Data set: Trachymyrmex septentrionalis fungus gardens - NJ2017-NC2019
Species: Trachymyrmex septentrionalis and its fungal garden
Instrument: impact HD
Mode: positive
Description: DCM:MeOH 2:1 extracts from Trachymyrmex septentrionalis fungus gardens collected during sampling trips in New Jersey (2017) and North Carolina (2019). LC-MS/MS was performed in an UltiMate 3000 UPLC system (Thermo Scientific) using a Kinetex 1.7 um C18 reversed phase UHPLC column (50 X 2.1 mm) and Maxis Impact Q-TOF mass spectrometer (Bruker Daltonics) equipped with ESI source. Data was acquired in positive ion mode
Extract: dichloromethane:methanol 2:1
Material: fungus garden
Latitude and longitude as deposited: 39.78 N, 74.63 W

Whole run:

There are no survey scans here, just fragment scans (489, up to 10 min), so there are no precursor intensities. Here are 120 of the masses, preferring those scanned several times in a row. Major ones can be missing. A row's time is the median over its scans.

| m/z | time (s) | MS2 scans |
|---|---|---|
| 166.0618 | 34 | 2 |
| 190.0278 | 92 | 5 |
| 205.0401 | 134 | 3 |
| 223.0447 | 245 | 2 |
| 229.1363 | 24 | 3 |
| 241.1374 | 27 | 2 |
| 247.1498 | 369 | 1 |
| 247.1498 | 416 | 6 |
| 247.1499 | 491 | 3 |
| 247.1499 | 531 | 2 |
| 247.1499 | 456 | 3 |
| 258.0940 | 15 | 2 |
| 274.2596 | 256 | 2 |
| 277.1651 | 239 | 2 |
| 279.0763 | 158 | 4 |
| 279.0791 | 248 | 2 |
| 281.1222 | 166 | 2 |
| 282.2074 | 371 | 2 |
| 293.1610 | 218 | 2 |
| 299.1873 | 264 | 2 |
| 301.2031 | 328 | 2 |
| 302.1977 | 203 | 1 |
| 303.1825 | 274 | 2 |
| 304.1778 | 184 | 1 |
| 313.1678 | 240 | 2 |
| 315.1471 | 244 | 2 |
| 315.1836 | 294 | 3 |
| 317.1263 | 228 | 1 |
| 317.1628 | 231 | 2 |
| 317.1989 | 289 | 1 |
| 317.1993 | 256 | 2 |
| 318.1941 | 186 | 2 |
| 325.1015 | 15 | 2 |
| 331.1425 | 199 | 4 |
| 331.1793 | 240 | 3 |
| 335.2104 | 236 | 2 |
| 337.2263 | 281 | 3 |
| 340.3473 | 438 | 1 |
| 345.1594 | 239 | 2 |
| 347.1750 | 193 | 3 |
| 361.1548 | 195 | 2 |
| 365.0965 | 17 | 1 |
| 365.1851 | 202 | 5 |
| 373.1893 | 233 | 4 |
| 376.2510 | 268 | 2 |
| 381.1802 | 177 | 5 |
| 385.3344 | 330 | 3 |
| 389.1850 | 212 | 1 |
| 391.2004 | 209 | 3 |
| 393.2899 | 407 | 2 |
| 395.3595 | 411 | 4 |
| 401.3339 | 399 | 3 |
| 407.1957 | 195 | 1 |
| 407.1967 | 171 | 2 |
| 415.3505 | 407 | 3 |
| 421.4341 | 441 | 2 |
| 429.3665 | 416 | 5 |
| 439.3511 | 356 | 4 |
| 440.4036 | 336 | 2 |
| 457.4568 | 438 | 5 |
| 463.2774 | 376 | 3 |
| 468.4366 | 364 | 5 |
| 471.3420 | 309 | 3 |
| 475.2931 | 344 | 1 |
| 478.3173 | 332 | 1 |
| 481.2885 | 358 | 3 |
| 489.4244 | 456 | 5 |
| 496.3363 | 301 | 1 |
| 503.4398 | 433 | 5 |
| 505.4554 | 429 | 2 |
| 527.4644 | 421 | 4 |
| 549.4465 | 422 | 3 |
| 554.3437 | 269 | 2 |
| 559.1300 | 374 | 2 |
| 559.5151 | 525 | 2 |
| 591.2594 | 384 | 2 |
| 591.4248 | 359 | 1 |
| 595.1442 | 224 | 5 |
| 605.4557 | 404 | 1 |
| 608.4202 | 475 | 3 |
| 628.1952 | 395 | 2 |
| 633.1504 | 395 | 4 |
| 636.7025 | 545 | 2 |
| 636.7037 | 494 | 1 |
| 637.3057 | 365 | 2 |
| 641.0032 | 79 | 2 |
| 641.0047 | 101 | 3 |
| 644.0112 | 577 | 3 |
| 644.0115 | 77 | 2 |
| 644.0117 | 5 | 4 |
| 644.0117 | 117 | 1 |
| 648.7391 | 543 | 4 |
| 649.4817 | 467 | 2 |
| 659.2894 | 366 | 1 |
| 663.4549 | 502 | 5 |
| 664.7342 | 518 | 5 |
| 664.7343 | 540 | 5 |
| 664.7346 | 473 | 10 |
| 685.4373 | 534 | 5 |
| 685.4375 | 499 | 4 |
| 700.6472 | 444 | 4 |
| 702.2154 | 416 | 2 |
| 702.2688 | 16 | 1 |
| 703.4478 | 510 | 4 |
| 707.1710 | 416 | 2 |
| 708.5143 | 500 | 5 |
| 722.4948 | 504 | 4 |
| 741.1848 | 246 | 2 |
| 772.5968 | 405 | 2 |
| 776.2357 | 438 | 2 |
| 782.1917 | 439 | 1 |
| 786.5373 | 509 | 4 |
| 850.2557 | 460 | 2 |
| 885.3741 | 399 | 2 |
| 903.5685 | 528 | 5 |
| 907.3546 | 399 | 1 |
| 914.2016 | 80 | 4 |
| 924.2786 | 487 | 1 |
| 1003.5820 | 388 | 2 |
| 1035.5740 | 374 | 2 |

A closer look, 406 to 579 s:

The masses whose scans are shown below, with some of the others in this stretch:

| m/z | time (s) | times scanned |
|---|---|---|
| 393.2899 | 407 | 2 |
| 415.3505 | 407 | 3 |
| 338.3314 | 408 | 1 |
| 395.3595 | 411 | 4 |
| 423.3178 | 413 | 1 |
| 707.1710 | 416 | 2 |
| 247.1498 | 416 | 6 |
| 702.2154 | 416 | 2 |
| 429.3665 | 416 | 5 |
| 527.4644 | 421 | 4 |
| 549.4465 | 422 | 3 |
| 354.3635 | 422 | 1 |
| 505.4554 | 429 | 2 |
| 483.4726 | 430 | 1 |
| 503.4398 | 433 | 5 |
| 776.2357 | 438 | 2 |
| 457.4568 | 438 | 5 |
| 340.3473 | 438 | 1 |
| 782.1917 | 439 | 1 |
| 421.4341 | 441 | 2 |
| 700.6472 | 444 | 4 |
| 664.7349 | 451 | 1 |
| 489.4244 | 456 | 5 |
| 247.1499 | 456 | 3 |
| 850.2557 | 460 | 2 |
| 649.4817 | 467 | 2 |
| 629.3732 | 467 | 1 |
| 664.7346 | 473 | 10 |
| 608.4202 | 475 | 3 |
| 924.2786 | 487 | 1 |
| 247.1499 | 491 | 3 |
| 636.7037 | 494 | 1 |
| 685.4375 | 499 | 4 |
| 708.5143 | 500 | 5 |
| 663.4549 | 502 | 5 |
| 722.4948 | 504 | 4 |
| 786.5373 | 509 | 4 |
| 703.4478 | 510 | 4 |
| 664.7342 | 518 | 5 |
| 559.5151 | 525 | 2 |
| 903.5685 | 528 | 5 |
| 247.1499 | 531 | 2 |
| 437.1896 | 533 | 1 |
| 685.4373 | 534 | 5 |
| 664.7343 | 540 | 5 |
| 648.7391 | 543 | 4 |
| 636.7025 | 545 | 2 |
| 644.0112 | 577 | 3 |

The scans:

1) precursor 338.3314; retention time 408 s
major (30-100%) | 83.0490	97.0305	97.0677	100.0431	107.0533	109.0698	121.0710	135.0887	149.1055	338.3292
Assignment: By mass alone: 83.0490 C5H7O+.

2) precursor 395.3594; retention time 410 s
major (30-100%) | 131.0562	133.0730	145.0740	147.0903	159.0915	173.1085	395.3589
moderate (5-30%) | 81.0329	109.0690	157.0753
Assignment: By mass alone: 159.0915 C10H11N2+.

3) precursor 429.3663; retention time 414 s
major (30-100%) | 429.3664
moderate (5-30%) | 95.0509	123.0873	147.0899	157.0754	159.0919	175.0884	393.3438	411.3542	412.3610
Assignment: Losses from the precursor: H2O to 411.3542, 2 H2O to 393.3438. By mass alone: 159.0919 C10H11N2+.

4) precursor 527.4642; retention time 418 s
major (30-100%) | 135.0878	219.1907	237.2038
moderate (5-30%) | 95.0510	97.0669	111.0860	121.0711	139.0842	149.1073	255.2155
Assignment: By mass alone: 149.1073 C9H13N2+.

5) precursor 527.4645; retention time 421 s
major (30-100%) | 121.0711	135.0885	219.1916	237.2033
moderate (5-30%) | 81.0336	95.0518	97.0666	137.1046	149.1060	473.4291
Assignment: By mass alone: 81.0336 C5H5O+.

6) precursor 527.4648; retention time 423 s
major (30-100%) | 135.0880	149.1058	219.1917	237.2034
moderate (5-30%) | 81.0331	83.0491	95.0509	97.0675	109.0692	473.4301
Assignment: By mass alone: 83.0491 C5H7O+, 81.0331 C5H5O+.

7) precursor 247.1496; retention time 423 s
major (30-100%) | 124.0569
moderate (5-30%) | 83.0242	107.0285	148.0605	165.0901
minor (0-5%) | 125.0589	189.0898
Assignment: Unassigned.

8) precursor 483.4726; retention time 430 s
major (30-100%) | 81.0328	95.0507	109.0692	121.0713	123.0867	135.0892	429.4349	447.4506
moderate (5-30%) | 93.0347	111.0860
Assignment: Losses from the precursor: 2 H2O to 447.4506.

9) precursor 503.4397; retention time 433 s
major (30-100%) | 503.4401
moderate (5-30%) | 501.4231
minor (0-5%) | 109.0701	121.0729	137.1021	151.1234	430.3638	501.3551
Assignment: Candidate ion formulas, none certain: C32H59N2S+, score 0.09.

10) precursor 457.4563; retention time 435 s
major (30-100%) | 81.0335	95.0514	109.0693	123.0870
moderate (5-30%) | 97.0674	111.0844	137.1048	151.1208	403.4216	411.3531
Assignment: By mass alone: 81.0335 C5H5O+.

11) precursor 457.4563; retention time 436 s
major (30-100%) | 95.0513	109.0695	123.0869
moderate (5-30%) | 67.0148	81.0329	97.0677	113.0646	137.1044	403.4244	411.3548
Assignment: Losses from the precursor: 3 H2O to 403.4244.

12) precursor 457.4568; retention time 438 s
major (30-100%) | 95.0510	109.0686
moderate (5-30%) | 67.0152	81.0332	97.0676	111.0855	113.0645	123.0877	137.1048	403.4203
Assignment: By mass alone: 81.0332 C5H5O+.

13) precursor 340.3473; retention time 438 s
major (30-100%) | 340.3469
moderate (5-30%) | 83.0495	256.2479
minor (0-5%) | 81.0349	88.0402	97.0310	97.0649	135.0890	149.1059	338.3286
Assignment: By mass alone: 97.0649 C6H9O+, 83.0495 C5H7O+.

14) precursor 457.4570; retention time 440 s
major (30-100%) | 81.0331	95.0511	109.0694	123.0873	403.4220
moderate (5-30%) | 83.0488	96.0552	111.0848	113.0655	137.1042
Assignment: By mass alone: 83.0488 C5H7O+, 81.0331 C5H5O+.

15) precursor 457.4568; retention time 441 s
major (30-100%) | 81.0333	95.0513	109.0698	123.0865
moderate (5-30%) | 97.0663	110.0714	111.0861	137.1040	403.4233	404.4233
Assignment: Losses from the precursor: 3 H2O to 403.4233. By mass alone: 81.0333 C5H5O+.

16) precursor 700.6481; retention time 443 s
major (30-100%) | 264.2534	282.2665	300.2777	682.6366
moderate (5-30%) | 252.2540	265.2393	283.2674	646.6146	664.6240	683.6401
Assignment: Ion formula probably C42H86NO6+. A better scan would help confirm this. Some main peaks are unassigned, so the spectrum may be mixed.

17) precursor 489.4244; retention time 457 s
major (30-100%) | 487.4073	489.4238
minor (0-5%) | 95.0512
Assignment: Candidate ion formulas, none certain: C31H57N2S+, score 0.08.

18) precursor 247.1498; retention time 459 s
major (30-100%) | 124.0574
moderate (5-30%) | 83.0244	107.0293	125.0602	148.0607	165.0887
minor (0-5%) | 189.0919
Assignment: Unassigned.

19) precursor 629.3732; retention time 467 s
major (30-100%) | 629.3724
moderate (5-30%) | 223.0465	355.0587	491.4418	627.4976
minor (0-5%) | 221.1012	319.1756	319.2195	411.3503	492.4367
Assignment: Ion formula probably C38H55NaO4P+. Another ion of the same compound would help confirm this.

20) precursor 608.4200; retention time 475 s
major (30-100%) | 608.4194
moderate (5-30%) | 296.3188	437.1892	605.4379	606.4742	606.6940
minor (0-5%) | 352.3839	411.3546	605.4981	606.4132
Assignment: Ion formula probably C36H60NNaO3P+. Another ion of the same compound would help confirm this.

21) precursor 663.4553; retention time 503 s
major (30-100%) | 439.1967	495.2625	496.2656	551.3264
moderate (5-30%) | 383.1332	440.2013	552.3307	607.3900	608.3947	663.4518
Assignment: Ion formula C42H64O4P+; adduct and structure open. A better scan would help confirm this.

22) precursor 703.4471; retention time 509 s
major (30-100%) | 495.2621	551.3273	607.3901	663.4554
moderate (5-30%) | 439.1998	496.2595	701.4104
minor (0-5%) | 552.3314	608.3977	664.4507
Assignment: Ion formula probably C42H65NaO5P+. (p = 0.87).
Peak formulas, by exact mass: 439.1998: C24H33NaO4P+ | 495.2621: C28H41NaO4P+ | 663.4554: C42H64O4P+

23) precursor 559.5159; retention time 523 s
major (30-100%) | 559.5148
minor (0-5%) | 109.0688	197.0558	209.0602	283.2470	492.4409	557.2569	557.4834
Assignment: Likely inorganic or metal-containing ion. A better scan would help confirm this. (p = 0.76)

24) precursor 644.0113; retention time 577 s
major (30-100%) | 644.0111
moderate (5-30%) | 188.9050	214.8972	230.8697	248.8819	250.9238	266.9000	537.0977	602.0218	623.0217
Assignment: Likely inorganic or metal-containing ion. (p = 0.65)

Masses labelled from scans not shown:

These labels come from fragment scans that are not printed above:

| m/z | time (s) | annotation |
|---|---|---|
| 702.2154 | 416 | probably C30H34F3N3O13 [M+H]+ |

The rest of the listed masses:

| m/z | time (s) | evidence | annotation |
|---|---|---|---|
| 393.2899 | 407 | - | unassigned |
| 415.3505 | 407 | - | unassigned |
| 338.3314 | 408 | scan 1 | unassigned |
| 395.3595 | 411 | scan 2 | unassigned |
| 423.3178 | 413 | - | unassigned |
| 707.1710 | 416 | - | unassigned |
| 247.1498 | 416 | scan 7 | unassigned |
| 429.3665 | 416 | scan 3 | unassigned |
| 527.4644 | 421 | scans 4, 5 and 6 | unassigned |
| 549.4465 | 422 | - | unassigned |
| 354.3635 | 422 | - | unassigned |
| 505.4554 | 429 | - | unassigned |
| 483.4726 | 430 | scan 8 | unassigned |
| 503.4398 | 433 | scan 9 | unassigned |
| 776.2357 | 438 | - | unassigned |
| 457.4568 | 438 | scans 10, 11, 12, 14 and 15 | unassigned |
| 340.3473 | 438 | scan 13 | unassigned |
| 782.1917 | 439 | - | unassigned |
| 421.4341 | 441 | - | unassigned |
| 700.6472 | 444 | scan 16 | tentatively C42H86NO6+ (the spectrum may be mixed) |
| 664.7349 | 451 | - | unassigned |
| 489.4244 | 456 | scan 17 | unassigned |
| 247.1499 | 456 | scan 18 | unassigned |
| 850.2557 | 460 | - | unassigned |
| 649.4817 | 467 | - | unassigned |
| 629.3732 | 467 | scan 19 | tentatively C38H55NaO4P+ |
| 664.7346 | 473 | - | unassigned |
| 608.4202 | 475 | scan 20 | tentatively C36H60NNaO3P+ |
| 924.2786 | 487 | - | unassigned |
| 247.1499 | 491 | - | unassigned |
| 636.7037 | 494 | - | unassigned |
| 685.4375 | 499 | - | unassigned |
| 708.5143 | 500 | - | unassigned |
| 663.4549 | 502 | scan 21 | probably C42H64O4P+ |
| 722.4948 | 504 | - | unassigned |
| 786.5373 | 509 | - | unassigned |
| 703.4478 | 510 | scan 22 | tentatively C42H65NaO5P+ |
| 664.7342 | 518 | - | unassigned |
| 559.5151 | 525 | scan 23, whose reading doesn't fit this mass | unassigned |
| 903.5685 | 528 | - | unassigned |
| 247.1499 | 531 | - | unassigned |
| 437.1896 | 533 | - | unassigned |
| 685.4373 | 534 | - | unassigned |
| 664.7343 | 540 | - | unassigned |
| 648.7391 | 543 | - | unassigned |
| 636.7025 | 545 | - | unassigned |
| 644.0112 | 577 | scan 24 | probably an inorganic or metal-containing ion |